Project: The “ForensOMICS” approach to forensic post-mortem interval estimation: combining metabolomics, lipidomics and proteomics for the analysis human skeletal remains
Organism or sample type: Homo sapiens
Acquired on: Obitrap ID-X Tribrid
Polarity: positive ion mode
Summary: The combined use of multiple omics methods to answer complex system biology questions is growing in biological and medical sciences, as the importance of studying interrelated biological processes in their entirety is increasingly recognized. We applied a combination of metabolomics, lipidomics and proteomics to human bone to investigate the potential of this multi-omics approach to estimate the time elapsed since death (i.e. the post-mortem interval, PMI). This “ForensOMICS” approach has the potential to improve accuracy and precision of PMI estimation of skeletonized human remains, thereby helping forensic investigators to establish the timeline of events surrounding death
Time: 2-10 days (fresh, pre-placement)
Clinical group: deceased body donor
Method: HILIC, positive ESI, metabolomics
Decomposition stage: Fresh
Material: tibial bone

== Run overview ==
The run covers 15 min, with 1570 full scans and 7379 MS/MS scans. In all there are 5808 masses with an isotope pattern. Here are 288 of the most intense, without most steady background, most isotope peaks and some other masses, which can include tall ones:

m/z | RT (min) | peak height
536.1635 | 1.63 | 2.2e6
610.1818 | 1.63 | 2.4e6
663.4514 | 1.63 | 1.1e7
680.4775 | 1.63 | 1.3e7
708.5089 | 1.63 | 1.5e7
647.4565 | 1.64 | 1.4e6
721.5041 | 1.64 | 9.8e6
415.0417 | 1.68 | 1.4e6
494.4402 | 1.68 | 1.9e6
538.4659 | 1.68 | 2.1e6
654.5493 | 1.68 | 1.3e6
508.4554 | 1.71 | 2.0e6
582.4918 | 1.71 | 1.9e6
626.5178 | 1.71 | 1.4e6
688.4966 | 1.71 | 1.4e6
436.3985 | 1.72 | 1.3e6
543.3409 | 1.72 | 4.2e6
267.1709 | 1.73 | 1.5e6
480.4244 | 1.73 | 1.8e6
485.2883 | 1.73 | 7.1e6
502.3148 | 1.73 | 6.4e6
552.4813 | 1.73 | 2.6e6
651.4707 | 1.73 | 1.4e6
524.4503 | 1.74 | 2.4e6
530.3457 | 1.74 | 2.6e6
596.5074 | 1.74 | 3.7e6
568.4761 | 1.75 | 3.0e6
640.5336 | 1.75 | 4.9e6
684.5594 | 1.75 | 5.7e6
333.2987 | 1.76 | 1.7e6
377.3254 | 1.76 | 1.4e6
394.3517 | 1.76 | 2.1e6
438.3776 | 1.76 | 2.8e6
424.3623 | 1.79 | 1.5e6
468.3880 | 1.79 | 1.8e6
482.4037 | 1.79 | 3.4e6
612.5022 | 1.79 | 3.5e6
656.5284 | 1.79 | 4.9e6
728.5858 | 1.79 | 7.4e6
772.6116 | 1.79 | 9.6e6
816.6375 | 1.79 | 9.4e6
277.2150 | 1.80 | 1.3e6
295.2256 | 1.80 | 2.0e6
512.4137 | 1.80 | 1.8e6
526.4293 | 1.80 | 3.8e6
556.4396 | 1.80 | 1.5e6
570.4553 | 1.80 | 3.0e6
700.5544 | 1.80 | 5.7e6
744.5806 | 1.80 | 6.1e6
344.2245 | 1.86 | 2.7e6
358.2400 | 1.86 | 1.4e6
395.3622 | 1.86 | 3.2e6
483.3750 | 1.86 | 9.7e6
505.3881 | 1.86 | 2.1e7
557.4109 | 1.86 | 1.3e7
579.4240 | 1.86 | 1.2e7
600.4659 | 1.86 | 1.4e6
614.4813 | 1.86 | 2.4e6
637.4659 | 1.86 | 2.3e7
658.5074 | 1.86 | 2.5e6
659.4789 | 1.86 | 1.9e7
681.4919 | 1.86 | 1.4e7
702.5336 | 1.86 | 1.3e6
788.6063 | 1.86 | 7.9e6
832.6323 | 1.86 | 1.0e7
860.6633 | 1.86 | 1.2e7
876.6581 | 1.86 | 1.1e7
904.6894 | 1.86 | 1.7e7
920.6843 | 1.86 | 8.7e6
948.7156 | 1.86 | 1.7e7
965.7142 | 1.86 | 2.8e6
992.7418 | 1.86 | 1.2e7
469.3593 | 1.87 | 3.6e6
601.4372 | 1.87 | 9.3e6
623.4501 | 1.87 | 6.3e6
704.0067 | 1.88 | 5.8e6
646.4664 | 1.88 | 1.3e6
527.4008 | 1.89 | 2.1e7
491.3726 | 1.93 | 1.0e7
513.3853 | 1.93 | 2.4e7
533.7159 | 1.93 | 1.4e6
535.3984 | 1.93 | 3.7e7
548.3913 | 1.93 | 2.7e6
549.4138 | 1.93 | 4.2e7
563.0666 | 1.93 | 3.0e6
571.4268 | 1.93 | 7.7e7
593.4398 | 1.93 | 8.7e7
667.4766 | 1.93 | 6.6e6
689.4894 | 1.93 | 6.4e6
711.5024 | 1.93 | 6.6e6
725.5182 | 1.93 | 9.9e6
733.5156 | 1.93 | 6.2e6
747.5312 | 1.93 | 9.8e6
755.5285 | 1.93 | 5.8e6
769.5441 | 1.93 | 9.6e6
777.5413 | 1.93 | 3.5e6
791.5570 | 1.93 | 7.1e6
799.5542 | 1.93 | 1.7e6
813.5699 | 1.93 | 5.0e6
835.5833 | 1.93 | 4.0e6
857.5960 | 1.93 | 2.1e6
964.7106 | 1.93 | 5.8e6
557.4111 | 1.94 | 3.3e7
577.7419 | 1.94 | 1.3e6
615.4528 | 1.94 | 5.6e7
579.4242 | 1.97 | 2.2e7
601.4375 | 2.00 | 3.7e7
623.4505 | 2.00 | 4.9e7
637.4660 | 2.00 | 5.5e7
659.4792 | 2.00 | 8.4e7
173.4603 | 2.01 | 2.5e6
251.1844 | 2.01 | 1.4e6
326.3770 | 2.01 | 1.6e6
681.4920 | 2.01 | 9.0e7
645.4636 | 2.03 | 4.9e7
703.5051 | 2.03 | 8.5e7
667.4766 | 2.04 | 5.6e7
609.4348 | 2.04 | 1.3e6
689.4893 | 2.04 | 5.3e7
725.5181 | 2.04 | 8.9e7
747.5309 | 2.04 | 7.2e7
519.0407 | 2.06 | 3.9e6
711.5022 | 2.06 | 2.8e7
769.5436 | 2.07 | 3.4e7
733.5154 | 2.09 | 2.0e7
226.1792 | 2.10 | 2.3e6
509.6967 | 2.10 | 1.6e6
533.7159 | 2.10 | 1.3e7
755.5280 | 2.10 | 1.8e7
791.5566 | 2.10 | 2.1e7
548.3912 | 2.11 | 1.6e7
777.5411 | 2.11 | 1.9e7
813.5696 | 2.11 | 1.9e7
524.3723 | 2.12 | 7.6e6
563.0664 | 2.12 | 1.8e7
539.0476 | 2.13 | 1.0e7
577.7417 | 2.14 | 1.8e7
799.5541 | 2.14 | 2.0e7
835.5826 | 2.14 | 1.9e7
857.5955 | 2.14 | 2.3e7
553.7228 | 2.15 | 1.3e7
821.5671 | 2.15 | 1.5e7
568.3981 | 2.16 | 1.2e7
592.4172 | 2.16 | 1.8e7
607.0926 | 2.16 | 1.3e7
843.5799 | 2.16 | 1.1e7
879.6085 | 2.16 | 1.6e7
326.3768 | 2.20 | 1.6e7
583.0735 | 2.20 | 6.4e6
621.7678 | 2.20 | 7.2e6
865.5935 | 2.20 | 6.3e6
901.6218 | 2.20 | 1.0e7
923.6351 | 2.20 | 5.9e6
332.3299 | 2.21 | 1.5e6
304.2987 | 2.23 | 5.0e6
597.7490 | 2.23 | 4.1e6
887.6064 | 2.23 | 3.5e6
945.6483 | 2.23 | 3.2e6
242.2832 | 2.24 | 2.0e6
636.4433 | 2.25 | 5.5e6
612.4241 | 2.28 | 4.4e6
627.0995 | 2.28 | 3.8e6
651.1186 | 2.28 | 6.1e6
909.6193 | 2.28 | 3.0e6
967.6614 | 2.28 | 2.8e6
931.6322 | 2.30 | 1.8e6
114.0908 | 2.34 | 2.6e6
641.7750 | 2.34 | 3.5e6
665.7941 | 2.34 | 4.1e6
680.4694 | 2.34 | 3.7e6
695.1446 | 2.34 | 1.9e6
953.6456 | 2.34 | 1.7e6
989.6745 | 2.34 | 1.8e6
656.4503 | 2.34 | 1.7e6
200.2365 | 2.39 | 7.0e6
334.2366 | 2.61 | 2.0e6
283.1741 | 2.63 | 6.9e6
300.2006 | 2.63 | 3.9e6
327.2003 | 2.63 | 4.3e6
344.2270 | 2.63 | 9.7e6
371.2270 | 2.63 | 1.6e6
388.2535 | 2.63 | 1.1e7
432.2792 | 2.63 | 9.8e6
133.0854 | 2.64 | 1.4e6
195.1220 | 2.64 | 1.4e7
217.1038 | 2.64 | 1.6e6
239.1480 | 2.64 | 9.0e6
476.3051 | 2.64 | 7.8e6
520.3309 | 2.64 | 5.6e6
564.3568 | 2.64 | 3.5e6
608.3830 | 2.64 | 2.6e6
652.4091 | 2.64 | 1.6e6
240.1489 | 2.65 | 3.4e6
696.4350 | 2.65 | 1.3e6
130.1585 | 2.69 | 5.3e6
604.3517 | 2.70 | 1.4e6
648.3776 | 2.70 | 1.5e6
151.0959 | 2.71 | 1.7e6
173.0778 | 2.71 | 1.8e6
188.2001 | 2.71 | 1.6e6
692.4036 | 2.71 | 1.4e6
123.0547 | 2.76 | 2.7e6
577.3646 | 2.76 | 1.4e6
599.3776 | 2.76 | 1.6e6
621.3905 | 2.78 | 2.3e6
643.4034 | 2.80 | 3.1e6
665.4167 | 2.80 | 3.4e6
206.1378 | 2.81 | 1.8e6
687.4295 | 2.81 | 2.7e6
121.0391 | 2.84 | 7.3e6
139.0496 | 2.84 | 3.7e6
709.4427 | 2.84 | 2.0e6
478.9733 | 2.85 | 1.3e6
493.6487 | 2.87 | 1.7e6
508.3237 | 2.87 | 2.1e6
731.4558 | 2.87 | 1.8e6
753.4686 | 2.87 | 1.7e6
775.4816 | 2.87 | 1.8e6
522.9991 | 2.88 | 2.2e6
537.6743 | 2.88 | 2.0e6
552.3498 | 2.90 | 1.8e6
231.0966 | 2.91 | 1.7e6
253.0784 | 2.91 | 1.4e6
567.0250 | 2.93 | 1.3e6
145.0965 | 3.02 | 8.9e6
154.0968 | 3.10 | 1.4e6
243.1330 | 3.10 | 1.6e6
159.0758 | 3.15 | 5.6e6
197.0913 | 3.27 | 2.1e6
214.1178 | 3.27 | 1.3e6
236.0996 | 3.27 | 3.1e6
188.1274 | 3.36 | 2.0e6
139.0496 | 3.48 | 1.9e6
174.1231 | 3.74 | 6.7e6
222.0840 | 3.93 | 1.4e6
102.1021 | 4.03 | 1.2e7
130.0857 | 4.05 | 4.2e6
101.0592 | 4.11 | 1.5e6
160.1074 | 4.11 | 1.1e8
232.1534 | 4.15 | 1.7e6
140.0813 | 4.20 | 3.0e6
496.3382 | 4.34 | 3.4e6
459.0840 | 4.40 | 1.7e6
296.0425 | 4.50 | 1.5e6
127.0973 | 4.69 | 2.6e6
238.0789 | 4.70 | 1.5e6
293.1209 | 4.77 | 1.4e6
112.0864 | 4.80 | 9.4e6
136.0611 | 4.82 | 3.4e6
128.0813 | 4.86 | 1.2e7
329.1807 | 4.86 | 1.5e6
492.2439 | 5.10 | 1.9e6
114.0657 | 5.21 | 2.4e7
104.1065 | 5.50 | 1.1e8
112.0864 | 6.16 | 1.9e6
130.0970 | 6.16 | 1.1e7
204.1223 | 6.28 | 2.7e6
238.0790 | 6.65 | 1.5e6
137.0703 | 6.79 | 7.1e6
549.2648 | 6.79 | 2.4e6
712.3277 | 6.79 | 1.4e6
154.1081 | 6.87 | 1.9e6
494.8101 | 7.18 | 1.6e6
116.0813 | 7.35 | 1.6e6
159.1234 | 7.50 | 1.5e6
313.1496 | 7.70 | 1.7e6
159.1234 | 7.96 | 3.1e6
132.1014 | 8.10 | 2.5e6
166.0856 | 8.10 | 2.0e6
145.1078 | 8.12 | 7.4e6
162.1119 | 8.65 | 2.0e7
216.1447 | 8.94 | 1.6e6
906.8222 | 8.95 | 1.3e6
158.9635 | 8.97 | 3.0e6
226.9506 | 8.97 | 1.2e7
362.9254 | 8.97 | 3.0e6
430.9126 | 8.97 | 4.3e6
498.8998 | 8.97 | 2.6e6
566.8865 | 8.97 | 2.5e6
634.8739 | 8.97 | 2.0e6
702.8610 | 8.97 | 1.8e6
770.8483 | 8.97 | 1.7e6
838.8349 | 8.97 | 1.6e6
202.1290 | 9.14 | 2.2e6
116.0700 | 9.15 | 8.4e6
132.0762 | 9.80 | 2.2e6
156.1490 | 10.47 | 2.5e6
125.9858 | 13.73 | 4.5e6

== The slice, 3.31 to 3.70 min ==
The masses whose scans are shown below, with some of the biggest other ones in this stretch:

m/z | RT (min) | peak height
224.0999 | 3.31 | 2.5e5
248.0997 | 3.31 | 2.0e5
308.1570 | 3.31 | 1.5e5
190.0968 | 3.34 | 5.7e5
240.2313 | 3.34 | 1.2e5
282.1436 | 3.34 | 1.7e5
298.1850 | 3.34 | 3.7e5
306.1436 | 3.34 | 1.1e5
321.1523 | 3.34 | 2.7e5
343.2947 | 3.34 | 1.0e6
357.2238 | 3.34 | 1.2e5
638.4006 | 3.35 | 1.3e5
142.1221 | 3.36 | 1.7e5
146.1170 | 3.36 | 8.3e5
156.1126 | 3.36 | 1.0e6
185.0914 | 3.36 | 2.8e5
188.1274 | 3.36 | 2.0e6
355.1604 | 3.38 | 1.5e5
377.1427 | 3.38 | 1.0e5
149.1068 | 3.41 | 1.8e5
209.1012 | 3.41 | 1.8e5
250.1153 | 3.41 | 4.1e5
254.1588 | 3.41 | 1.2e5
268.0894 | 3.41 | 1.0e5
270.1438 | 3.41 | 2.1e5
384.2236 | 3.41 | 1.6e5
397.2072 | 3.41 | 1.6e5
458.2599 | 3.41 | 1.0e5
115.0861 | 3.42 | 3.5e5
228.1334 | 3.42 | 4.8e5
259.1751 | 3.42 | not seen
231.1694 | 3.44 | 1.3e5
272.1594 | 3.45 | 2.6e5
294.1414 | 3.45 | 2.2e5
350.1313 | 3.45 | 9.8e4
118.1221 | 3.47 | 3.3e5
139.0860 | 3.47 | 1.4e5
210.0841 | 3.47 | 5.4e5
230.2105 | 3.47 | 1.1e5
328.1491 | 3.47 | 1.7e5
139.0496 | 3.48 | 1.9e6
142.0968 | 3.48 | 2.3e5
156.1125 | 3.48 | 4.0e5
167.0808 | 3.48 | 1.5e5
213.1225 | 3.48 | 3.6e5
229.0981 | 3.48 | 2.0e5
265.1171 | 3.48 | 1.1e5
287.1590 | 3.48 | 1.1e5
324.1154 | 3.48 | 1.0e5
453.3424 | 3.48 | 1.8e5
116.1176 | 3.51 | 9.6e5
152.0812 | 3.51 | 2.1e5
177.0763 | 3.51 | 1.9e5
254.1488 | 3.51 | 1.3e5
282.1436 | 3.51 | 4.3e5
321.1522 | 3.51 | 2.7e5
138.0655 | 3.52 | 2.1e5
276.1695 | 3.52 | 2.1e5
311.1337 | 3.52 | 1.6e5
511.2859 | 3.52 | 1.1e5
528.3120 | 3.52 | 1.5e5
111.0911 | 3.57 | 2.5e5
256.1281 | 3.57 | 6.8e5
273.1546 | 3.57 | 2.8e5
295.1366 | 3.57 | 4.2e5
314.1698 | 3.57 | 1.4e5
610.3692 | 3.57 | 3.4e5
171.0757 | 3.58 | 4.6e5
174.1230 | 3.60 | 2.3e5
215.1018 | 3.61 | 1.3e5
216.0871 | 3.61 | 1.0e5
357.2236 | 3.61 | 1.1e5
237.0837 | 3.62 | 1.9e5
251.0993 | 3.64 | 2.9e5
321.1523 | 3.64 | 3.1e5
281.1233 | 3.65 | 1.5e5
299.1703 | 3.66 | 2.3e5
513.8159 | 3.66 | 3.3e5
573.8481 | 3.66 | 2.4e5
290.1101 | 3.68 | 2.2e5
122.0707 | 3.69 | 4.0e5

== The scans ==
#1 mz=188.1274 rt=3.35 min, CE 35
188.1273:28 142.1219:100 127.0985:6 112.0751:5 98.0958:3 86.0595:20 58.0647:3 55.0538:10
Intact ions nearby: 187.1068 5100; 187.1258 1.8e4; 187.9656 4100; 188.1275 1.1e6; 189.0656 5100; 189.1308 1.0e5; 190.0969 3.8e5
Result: [M+H]+ of C9H17NO3; probably 4-methyl-2-(2-oxopropylamino)pentanoic acid, CC(=O)CNC(CC(C)C)C(=O)O or a near isomer. Likely class: Carboxylic acids and derivatives.
Fragment ions: 55.0538 C4H7+ | 86.0595 C4H8NO+ | 112.0751 C6H10NO+ loss of C3H8O2 | 142.1219 C8H16NO+ loss of CH2O2 | 188.1273 C9H18NO3+ precursor

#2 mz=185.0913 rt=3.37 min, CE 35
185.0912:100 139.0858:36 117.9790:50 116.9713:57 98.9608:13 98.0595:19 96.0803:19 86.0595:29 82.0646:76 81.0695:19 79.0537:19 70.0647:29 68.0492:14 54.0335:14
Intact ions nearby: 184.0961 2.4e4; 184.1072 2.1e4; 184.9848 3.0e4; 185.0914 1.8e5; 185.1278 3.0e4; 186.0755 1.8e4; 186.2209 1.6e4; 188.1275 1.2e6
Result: Tentative composition C8H13N2O3+.
Fragment ions: 54.0335 C3H4N+ | 68.0492 C4H6N+ | 70.0647 C4H8N+ | 79.0537 C6H7+ | 81.0695 C6H9+ | 82.0646 C5H8N+ | 86.0595 C4H8NO+ loss of C4H5NO2 | 96.0803 C6H10N+ loss of C2H3NO3 | 98.0595 C5H8NO+ loss of C3H5NO2 | 139.0858 C7H11N2O+ loss of CH2O2 | 185.0912 C8H13N2O3+ precursor
Candidates for C8H12N2O3 [M+H]+, with the chance of each: 1-(2-cyanoethyl)-1-oxidopyrrolidin-1-ium-2-carboxylic acid, N#CCC[N+]1([O-])CCCC1C(=O)O, p=0.08 | CN1CC(=O)N2CC(O)CC2C1=O, p=0.06 | other, p=0.86

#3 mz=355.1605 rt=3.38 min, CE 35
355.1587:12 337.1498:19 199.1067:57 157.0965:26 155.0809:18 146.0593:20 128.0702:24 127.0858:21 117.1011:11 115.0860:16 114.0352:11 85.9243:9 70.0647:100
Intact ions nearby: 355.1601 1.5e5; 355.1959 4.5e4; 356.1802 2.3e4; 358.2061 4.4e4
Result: Precursor loses H2O to 337.1498. Formula candidates: C15H23N4O6+ 0.48.

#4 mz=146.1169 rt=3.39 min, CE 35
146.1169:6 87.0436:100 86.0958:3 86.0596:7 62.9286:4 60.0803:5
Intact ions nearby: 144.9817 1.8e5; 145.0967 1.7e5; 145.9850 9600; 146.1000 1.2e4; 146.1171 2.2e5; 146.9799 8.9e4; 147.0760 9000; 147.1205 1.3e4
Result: The ion is C7H16NO2+.
Fragment ions: 60.0803 C3H10N+ loss of C4H6O2 | 86.0596 C4H8NO+ loss of C3H8O | 87.0436 C4H7O2+ loss of C3H9N | 146.1169 C7H16NO2+ precursor

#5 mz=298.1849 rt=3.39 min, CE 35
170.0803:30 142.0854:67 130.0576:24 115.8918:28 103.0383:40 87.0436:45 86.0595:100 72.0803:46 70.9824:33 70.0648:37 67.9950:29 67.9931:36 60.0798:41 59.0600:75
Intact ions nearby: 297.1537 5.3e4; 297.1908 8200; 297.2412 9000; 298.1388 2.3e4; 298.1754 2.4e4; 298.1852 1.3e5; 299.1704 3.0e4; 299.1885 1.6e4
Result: The ion is C12H28NO7+. This scan alone may not settle the call.
Fragment ions: 87.0436 C4H7O2+ | 103.0383 C4H7O3+

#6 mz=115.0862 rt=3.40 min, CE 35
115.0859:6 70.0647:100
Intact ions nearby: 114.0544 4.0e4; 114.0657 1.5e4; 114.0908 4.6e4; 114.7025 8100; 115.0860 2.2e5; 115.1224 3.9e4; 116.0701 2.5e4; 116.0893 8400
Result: The ion is C5H11N2O+. May be an in-source fragment.
Fragment ions: 70.0647 C4H8N+ loss of CH3NO | 115.0859 C5H11N2O+ precursor

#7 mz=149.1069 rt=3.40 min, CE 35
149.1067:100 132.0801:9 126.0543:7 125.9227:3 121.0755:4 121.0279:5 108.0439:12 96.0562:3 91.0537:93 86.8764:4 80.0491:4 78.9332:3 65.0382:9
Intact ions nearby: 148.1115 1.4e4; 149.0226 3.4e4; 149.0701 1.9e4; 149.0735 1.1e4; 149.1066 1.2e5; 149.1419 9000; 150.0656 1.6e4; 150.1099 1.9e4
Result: The ion is C9H13N2+.
Fragment ions: 65.0382 C5H5+ loss of C4H8N2 | 80.0491 C5H6N+ loss of C4H7N | 91.0537 C7H7+ loss of C2H6N2 | 121.0755 C7H9N2+ loss of C2H4 | 132.0801 C9H10N+ loss of NH3 | 149.1067 C9H13N2+ precursor
Candidates for C9H12N2 [M+H]+, with the chance of each: benzyl(ethyl)diazene, CCN=NCc1ccccc1, p=0.05 | 7-Methyl-1,2,3,4-tetrahydro-1,8-naphthyridine, Cc1ccc2c(n1)NCCC2, p=0.05 | other, p=0.90

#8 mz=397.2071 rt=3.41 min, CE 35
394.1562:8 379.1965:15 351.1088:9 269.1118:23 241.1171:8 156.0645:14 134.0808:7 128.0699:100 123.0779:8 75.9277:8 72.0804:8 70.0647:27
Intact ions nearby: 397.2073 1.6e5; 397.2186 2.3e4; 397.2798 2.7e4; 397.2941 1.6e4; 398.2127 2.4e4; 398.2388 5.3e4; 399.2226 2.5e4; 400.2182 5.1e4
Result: Tentative composition C18H29N4O6+.
Fragment ions: 70.0647 C4H8N+ | 72.0804 C4H10N+ | 128.0699 C6H10NO2+ | 134.0808 C5H12NO3+ | 156.0645 C7H10NO3+ | 241.1171 C11H17N2O4+ | 269.1118 C12H17N2O5+ | 379.1965 C18H27N4O5+ loss of H2O

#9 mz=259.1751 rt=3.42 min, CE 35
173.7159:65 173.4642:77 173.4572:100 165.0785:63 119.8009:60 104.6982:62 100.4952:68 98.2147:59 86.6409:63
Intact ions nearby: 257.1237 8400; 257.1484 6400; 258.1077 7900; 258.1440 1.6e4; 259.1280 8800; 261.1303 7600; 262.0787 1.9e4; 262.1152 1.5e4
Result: Tentative composition C11H23N4O3+. This scan alone may not settle the call. Much of the strong signal is not assigned to this ion.

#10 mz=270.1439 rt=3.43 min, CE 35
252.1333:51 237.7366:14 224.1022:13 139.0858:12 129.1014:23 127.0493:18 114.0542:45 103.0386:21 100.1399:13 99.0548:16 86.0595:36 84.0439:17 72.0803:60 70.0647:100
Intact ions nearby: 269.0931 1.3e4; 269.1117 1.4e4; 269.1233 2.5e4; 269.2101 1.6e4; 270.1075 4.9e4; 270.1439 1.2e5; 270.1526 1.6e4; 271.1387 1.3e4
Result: Likely formula C12H19N3O4 ([M+H]+, ion C12H20N3O4+).
Fragment ions: 70.0647 C4H8N+ | 72.0803 C4H10N+ | 84.0439 C4H6NO+ | 86.0595 C4H8NO+ | 99.0548 C4H7N2O+ | 103.0386 C4H7O3+ | 114.0542 C5H8NO2+ | 127.0493 C5H7N2O2+ | 129.1014 C6H13N2O+ | 139.0858 C7H11N2O+ | 224.1022 C10H14N3O3+ loss of C2H6O | 252.1333 C12H18N3O3+ loss of H2O

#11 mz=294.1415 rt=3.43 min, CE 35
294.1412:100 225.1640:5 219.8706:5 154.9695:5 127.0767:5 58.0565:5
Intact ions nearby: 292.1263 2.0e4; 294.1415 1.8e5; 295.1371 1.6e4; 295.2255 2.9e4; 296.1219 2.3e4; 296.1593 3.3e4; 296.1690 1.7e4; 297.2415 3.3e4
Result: The ion is C12H21N3NaO4+. This ion alone may not settle the call.

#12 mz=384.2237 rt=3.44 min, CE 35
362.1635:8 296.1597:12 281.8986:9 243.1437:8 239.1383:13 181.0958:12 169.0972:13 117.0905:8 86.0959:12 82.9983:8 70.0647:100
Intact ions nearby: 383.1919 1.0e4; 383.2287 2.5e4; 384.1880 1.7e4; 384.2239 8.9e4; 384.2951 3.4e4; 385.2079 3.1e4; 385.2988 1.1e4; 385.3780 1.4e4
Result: Tentative composition C17H30N5O5+.
Fragment ions: 70.0647 C4H8N+ | 86.0959 C5H12N+ | 117.0905 C6H13O2+ | 169.0972 C8H13N2O2+ | 181.0958 C9H13N2O2+ | 239.1383 C12H19N2O3+ | 243.1437 C10H19N4O3+ | 296.1597 C14H22N3O4+ loss of C3H8N2O

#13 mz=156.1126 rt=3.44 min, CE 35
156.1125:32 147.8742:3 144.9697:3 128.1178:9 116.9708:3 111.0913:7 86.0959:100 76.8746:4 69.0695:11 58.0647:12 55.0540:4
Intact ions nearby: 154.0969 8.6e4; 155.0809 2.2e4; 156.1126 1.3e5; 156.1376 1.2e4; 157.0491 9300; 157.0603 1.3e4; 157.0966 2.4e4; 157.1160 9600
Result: Likely formula C7H13N3O ([M+H]+, ion C7H14N3O+).
Fragment ions: 55.0540 C4H7+ | 58.0647 C3H8N+ loss of C4H6N2O | 69.0695 C5H9+ loss of C2H5N3O | 86.0959 C5H12N+ loss of C2H2N2O | 111.0913 C6H11N2+ loss of CH3NO | 128.1178 C6H14N3+ loss of CO | 156.1125 C7H14N3O+ precursor
Candidates for C7H13N3O [M+H]+, with the chance of each: 2-amino-4-butan-2-yl-1,4-dihydroimidazol-5-one, CCC(C)C1N=C(N)NC1=O, p=0.12 | other, p=0.88

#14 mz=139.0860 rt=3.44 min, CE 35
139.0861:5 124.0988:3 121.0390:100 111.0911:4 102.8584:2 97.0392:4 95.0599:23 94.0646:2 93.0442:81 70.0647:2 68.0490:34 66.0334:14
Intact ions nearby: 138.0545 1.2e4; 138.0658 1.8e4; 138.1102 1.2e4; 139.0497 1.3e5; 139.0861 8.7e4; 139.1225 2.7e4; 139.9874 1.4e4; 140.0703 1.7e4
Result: Likely formula C7H10N2O ([M+H]+, ion C7H11N2O+). The spectrum may be mixed.
Fragment ions: 66.0334 C4H4N+ loss of C3H7NO | 68.0490 C4H6N+ loss of C3H5NO | 93.0442 C5H5N2+ loss of C2H6O | 95.0599 C5H7N2+ loss of C2H4O | 97.0392 C4H5N2O+ loss of C3H6 | 139.0861 C7H11N2O+ precursor

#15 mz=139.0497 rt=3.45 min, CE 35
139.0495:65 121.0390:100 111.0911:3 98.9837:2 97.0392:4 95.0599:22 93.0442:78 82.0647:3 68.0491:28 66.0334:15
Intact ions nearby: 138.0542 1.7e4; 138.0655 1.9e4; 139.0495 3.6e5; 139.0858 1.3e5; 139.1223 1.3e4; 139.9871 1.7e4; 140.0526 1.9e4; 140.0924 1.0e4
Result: [M+H]+, C6H6N2O2, O=C(O)C=Cc1cnc[nH]1, Urocanic acid [level 2].
Fragment ions: 66.0334 C4H4N+ loss of C2H3NO2 | 68.0491 C4H6N+ loss of C2HNO2 | 93.0442 C5H5N2+ loss of CH2O2 | 95.0599 C5H7N2+ loss of CO2 | 97.0392 C4H5N2O+ loss of C2H2O | 121.0390 C6H5N2O+ loss of H2O | 139.0495 C6H7N2O2+ precursor

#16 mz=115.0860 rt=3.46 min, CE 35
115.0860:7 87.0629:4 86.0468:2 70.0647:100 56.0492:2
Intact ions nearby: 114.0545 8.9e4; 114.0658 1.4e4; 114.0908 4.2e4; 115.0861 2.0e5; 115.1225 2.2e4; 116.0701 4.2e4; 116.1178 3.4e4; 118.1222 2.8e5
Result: The ion is C5H11N2O+. May be an in-source fragment.
Fragment ions: 70.0647 C4H8N+ loss of CH3NO | 115.0860 C5H11N2O+ precursor

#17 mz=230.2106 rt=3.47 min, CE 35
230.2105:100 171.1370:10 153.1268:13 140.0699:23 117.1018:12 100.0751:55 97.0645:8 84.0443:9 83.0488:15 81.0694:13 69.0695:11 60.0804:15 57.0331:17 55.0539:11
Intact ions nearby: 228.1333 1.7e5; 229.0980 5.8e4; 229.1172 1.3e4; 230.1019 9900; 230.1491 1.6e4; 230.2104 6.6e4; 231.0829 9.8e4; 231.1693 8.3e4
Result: Tentative composition C13H28NO2+.
Fragment ions: 55.0539 C4H7+ | 57.0331 C3H5O+ | 60.0804 C3H10N+ | 69.0695 C5H9+ | 81.0694 C6H9+ | 83.0488 C5H7O+ | 84.0443 C4H6NO+ | 97.0645 C6H9O+ | 100.0751 C5H10NO+ | 153.1268 C10H17O+ | 171.1370 C10H19O2+ loss of C3H9N | 230.2105 C13H28NO2+ precursor

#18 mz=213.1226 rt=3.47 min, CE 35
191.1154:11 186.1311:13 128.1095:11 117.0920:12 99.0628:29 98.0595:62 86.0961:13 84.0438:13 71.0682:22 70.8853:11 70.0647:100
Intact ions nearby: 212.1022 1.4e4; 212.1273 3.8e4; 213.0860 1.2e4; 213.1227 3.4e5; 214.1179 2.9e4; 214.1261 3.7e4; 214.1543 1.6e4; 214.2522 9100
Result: Likely formula C10H16N2O3 ([M+H]+, ion C10H17N2O3+).
Fragment ions: 70.0647 C4H8N+ | 84.0438 C4H6NO+ | 86.0961 C5H12N+ | 98.0595 C5H8NO+
Candidates for C10H16N2O3 [M+H]+, with the chance of each: 2-(morpholine-4-carbonyl)pyrrolidine-1-carbaldehyde, O=CN1CCCC1C(=O)N1CCOCC1, p=0.23 | Pro-Pro, O=C(O)C1CCCN1C(=O)C1CCCN1, p=0.05 | other, p=0.72

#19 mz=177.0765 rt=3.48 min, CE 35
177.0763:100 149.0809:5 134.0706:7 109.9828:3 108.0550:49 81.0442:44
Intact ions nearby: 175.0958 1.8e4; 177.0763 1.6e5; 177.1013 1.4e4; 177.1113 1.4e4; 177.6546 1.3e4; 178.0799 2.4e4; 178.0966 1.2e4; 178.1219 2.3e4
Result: The ion is C8H9N4O+.
Fragment ions: 81.0442 C4H5N2+ loss of C4H4N2O | 108.0550 C5H6N3+ loss of C3H3NO | 134.0706 C7H8N3+ loss of HNCO | 149.0809 C7H9N4+ loss of CO | 177.0763 C8H9N4O+ precursor

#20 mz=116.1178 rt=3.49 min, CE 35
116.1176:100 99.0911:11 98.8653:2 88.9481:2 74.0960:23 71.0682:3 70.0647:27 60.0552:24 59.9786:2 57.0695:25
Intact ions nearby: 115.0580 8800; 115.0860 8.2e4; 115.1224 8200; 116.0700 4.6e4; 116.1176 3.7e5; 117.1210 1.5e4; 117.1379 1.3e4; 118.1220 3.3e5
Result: Likely formula C5H13N3 ([M+H]+, ion C5H14N3+). Likely class: Organonitrogen compounds.
Fragment ions: 57.0695 C4H9+ loss of CH5N3 | 70.0647 C4H8N+ loss of CH6N2 | 74.0960 C4H12N+ loss of CH2N2 | 99.0911 C5H11N2+ loss of NH3 | 116.1176 C5H14N3+ precursor
Candidates for C5H13N3 [M+H]+, with the chance of each: 2-butylguanidine, CCCCN=C(N)N, p=0.22 | other, p=0.78

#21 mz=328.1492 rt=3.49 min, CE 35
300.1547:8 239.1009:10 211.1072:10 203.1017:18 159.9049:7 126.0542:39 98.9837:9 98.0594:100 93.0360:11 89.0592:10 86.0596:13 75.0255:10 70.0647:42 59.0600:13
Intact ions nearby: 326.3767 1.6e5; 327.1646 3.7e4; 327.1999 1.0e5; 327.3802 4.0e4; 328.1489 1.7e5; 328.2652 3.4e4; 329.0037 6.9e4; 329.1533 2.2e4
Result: Likely formula C14H21N3O6 ([M+H]+, ion C14H22N3O6+).
Fragment ions: 59.0600 C2H7N2+ | 70.0647 C4H8N+ | 86.0596 C4H8NO+ | 89.0592 C4H9O2+ | 98.0594 C5H8NO+ | 126.0542 C6H8NO2+ | 203.1017 C8H15N2O4+ | 211.1072 C10H15N2O3+ | 239.1009 C11H15N2O4+ loss of C3H7NO2 | 300.1547 C13H22N3O5+ loss of CO
Candidates for C14H21N3O6 [M+H]+, with the chance of each: CC(NC(=O)C1CC(O)CN1C(=O)C1CCCN1C=O)C(=O)O (in silico), p=0.22 | other, p=0.78

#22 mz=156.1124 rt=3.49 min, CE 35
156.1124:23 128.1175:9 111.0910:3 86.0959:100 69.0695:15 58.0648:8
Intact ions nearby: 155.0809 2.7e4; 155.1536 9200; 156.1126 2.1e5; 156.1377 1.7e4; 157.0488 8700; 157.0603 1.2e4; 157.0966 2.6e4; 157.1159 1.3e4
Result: Likely formula C7H13N3O ([M+H]+, ion C7H14N3O+).
Fragment ions: 58.0648 C3H8N+ loss of C4H6N2O | 69.0695 C5H9+ loss of C2H5N3O | 86.0959 C5H12N+ loss of C2H2N2O | 128.1175 C6H14N3+ loss of CO | 156.1124 C7H14N3O+ precursor
Candidates for C7H13N3O [M+H]+, with the chance of each: 2-amino-4-butan-2-yl-1,4-dihydroimidazol-5-one, CCC(C)C1N=C(N)NC1=O, p=0.12 | other, p=0.88

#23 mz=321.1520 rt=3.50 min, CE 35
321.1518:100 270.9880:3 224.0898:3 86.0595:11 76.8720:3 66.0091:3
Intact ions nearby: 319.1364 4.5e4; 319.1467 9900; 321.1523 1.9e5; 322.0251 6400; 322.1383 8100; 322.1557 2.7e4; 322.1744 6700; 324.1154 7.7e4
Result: The ion is C13H22N4NaO4+. This ion alone may not settle the call.
Fragment ions: 86.0595 C4H8NO+ | 224.0898 C11H14NO4+ loss of C2H8N3Na | 321.1518 C13H22N4NaO4+ precursor

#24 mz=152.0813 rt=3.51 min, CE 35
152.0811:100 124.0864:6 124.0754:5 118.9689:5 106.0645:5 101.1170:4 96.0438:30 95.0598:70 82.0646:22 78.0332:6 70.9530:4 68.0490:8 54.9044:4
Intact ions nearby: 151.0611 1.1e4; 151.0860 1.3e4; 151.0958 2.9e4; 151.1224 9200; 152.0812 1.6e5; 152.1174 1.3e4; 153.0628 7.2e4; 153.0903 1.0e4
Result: The ion is C7H10N3O+.
Fragment ions: 68.0490 C4H6N+ loss of C3H4N2O | 78.0332 C5H4N+ loss of C2H6N2O | 82.0646 C5H8N+ loss of C2H2N2O | 95.0598 C5H7N2+ loss of C2H3NO | 96.0438 C5H6NO+ loss of C2H4N2 | 124.0864 C6H10N3+ loss of CO | 152.0811 C7H10N3O+ precursor

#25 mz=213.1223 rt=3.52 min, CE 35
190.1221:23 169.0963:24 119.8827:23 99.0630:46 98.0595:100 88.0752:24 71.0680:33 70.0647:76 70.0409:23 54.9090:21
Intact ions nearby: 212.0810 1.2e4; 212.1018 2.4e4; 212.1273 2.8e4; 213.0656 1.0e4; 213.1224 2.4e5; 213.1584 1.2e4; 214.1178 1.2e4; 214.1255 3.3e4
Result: Likely formula C10H16N2O3 ([M+H]+, ion C10H17N2O3+).
Fragment ions: 70.0647 C4H8N+ | 88.0752 C4H10NO+ | 98.0595 C5H8NO+ | 169.0963 C8H13N2O2+ loss of C2H4O
Candidates for C10H16N2O3 [M+H]+, with the chance of each: 2-(morpholine-4-carbonyl)pyrrolidine-1-carbaldehyde, O=CN1CCCC1C(=O)N1CCOCC1, p=0.22 | Pro-Pro, O=C(O)C1CCCN1C(=O)C1CCCN1, p=0.05 | other, p=0.73

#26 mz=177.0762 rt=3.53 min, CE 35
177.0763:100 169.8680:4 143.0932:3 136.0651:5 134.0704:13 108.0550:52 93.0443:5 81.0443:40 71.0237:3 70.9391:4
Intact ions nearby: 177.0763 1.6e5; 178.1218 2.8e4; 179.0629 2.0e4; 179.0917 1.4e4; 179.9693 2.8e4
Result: The ion is C8H9N4O+.
Fragment ions: 71.0237 C2H3N2O+ | 81.0443 C4H5N2+ loss of C4H4N2O | 93.0443 C5H5N2+ loss of C3H4N2O | 108.0550 C5H6N3+ loss of C3H3NO | 134.0704 C7H8N3+ loss of HNCO | 177.0763 C8H9N4O+ precursor

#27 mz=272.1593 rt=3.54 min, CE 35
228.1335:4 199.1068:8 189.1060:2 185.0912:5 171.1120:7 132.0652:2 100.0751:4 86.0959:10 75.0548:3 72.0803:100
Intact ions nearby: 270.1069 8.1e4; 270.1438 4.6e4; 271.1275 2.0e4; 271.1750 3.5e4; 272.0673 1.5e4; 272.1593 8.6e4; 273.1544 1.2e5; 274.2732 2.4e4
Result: Likely formula C12H21N3O4 ([M+H]+, ion C12H22N3O4+).
Fragment ions: 72.0803 C4H10N+ | 86.0959 C5H12N+ | 171.1120 C8H15N2O2+ | 185.0912 C8H13N2O3+ loss of C4H9NO | 199.1068 C9H15N2O3+ loss of C3H7NO

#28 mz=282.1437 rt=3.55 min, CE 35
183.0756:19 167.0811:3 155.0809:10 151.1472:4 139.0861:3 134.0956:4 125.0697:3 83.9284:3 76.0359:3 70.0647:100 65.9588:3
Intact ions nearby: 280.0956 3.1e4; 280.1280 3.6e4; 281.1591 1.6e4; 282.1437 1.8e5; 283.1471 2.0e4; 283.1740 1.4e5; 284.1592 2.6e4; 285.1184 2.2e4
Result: Tentative composition C13H20N3O4+.
Fragment ions: 70.0647 C4H8N+ | 134.0956 C9H12N+ | 155.0809 C7H11N2O2+ | 183.0756 C8H11N2O3+ loss of C5H9NO

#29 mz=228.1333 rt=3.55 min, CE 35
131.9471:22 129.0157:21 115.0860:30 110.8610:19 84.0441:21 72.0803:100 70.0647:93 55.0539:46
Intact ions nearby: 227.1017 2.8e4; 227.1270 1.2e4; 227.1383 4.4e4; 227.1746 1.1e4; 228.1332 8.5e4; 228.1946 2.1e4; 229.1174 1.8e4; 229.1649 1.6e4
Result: Tentative composition C10H18N3O3+.
Fragment ions: 55.0539 C4H7+ | 70.0647 C4H8N+ | 72.0803 C4H10N+ | 84.0441 C4H6NO+ | 115.0860 C5H11N2O+ | 129.0157 C3H3N3O3+•

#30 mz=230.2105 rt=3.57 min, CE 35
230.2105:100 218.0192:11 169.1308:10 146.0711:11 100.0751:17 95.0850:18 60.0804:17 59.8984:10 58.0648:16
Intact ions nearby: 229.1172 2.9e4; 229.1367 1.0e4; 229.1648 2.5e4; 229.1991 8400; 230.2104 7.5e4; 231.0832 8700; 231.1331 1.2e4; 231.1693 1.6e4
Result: The ion is C13H28NO2+.
Fragment ions: 58.0648 C3H8N+ | 60.0804 C3H10N+ | 95.0850 C7H11+ | 100.0751 C5H10NO+ | 230.2105 C13H28NO2+ precursor

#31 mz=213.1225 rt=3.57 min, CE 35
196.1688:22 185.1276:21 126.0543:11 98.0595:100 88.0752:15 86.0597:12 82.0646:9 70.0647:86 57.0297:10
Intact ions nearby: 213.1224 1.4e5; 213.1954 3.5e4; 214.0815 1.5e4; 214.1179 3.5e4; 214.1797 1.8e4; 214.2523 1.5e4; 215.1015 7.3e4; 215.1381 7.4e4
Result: Likely formula C10H16N2O3 ([M+H]+, ion C10H17N2O3+).
Fragment ions: 70.0647 C4H8N+ | 82.0646 C5H8N+ | 86.0597 C4H8NO+ | 88.0752 C4H10NO+ | 98.0595 C5H8NO+ | 126.0543 C6H8NO2+ loss of C4H9NO | 185.1276 C9H17N2O2+ loss of CO
Candidates for C10H16N2O3 [M+H]+, with the chance of each: 2-(morpholine-4-carbonyl)pyrrolidine-1-carbaldehyde, O=CN1CCCC1C(=O)N1CCOCC1, p=0.31 | other, p=0.69

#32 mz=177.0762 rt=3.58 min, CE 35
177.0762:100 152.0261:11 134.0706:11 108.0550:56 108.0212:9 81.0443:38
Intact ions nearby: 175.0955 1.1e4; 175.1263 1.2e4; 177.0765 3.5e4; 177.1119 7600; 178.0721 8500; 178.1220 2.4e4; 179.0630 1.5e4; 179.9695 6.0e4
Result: The ion is C8H9N4O+.
Fragment ions: 81.0443 C4H5N2+ loss of C4H4N2O | 108.0550 C5H6N3+ loss of C3H3NO | 134.0706 C7H8N3+ loss of HNCO | 177.0762 C8H9N4O+ precursor

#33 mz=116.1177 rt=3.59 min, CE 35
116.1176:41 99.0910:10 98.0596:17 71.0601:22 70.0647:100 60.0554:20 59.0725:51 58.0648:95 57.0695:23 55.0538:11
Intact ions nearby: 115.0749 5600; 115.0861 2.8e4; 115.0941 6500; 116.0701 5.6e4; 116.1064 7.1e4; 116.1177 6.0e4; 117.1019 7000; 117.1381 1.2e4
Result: The ion is C5H14N3+.
Fragment ions: 55.0538 C4H7+ loss of CH7N3 | 57.0695 C4H9+ loss of CH5N3 | 58.0648 C3H8N+ loss of C2H6N2 | 70.0647 C4H8N+ loss of CH6N2 | 71.0601 C3H7N2+ loss of C2H7N | 99.0910 C5H11N2+ loss of NH3 | 116.1176 C5H14N3+ precursor

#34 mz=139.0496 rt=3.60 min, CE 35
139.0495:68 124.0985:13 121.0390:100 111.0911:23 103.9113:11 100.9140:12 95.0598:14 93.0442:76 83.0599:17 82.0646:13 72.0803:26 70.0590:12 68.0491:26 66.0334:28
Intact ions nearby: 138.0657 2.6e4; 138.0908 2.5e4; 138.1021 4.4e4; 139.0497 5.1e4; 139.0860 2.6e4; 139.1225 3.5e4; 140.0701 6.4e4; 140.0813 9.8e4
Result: Likely formula C6H6N2O2 ([M+H]+, ion C6H7N2O2+).
Fragment ions: 66.0334 C4H4N+ loss of C2H3NO2 | 68.0491 C4H6N+ loss of C2HNO2 | 83.0599 C4H7N2+ loss of C2O2 | 93.0442 C5H5N2+ loss of CH2O2 | 95.0598 C5H7N2+ loss of CO2 | 121.0390 C6H5N2O+ loss of H2O | 139.0495 C6H7N2O2+ precursor
Candidates for C6H6N2O2 [M+H]+, with the chance of each: Urocanic acid, O=C(O)C=Cc1cnc[nH]1, p=0.39 | 2-aminonicotinic acid, Nc1ncccc1C(=O)O, p=0.05 | 4-aminonicotinic acid, Nc1ccncc1C(=O)O, p=0.04 | 5-methylpyrazine-2-carboxylic acid, Cc1cnc(C(=O)O)cn1, p=0.04 | other, p=0.48

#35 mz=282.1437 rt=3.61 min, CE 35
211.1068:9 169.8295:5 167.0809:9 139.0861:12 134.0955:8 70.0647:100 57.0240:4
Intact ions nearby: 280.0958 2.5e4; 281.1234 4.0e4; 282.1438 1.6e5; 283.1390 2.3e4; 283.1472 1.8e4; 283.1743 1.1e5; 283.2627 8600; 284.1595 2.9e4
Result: Tentative composition C13H20N3O4+.
Fragment ions: 70.0647 C4H8N+ | 134.0955 C9H12N+ | 139.0861 C7H11N2O+ | 167.0809 C8H11N2O2+ | 211.1068 C10H15N2O3+ loss of C3H5NO

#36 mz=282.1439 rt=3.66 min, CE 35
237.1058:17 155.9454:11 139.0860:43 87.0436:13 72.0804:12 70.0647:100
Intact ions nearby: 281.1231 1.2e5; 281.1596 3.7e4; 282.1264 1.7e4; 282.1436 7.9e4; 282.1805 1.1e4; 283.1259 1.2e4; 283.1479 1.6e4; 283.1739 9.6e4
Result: Tentative composition C13H20N3O4+.
Fragment ions: 70.0647 C4H8N+ | 72.0804 C4H10N+ | 87.0436 C4H7O2+ | 139.0860 C7H11N2O+

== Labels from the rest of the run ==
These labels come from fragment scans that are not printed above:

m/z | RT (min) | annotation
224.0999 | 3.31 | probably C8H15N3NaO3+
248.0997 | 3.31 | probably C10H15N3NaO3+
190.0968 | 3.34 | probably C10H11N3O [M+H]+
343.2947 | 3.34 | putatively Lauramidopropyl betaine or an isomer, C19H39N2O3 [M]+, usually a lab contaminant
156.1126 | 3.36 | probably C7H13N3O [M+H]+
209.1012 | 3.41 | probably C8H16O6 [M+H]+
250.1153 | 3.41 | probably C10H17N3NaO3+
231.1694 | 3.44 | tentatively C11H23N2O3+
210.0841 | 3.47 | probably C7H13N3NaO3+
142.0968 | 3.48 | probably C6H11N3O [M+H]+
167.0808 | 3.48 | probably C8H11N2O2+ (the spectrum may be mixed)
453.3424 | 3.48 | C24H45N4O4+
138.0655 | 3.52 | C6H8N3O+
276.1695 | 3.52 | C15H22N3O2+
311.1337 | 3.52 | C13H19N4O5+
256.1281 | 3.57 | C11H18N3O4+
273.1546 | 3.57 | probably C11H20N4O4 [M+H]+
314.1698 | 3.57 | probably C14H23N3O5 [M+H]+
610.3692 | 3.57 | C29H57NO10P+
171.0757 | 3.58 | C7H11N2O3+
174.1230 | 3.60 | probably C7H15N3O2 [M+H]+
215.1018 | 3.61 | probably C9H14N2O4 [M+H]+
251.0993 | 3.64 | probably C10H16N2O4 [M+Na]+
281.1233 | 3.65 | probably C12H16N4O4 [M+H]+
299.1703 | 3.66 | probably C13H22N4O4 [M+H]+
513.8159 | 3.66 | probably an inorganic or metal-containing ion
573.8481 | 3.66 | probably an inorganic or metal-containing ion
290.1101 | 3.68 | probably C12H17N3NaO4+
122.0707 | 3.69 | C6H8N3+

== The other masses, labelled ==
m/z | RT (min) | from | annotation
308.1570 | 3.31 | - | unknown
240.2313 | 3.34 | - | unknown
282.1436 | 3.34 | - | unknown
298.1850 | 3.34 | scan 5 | probably C12H28NO7+
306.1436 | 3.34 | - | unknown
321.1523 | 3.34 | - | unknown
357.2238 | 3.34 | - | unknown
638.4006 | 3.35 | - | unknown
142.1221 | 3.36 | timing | probably an in-source fragment of the molecule that gives 188.1274 (likely 4-methyl-2-(2-oxopropylamino)pentanoic acid or an isomer)
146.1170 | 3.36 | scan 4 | C7H16NO2+
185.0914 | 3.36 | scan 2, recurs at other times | tentatively C8H13N2O3+ (perhaps background, or a peak's tail)
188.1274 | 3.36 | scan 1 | likely 4-methyl-2-(2-oxopropylamino)pentanoic acid or an isomer, C9H17NO3 [M+H]+
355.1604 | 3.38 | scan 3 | unknown
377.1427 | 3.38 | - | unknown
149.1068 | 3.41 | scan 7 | C9H13N2+
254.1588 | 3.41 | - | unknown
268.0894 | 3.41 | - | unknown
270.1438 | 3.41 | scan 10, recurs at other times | probably C12H19N3O4 [M+H]+ (perhaps background, or a peak's tail)
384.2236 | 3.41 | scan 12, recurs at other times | tentatively C17H30N5O5+ (perhaps background, or a peak's tail)
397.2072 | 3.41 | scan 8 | tentatively C18H29N4O6+
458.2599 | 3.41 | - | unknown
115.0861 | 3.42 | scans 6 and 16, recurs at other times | C5H11N2O+ (perhaps background, or a peak's tail)
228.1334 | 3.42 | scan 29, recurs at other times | tentatively C10H18N3O3+ (perhaps background, or a peak's tail)
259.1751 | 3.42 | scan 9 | tentatively C11H23N4O3+ (the spectrum may be mixed) (not in the survey scan, so doubtful)
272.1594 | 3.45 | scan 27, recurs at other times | probably C12H21N3O4 [M+H]+ (perhaps background, or a peak's tail)
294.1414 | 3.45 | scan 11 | probably C12H21N3NaO4+
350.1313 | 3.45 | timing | probably [M+Na]+ of the molecule that gives 328.1491 (C14H21N3O6)
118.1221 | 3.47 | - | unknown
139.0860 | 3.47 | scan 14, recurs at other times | probably C7H10N2O [M+H]+ (the spectrum may be mixed) (perhaps background, or a peak's tail)
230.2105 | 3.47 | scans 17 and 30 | tentatively C13H28NO2+
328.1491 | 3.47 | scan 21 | probably C14H21N3O6 [M+H]+
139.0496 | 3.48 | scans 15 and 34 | putatively Urocanic acid, C6H6N2O2 [M+H]+
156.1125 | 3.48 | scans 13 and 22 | probably C7H13N3O [M+H]+
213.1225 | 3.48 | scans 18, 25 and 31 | probably C10H16N2O3 [M+H]+
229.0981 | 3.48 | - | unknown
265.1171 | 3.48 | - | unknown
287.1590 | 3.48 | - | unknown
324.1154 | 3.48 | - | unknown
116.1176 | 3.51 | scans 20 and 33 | probably C5H13N3 [M+H]+
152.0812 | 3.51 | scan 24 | C7H10N3O+
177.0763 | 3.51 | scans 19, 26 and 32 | C8H9N4O+
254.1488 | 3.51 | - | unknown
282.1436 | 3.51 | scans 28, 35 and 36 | tentatively C13H20N3O4+
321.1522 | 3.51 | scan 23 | probably C13H22N4NaO4+
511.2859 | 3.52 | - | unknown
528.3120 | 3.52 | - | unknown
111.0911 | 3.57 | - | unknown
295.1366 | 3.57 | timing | probably [M+Na]+ of the molecule that gives 273.1546 (C11H20N4O4)
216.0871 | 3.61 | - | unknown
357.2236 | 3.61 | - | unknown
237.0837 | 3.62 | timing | probably [M+Na]+ of the molecule that gives 215.1018 (C9H14N2O4)
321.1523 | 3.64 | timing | probably [M+Na]+ of the molecule that gives 299.1703 (C13H22N4O4)

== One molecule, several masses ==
- At 3.36 min, 2 masses probably come from one molecule, likely 4-methyl-2-(2-oxopropylamino)pentanoic acid or an isomer (C9H17NO3): 188.1274 [M+H]+ and 142.1221 fragment.
- At 3.47 min, 2 masses probably come from one molecule, C14H21N3O6: 328.1491 [M+H]+ and 350.1313 [M+Na]+.
- At 3.57 min, 2 masses probably come from one molecule, C11H20N4O4: 273.1546 [M+H]+ and 295.1366 [M+Na]+.
- At 3.61 min, 2 masses probably come from one molecule, C9H14N2O4: 215.1018 [M+H]+ and 237.0837 [M+Na]+.
- At 3.66 min, 2 masses probably come from one molecule, C13H22N4O4: 299.1703 [M+H]+ and 321.1523 [M+Na]+.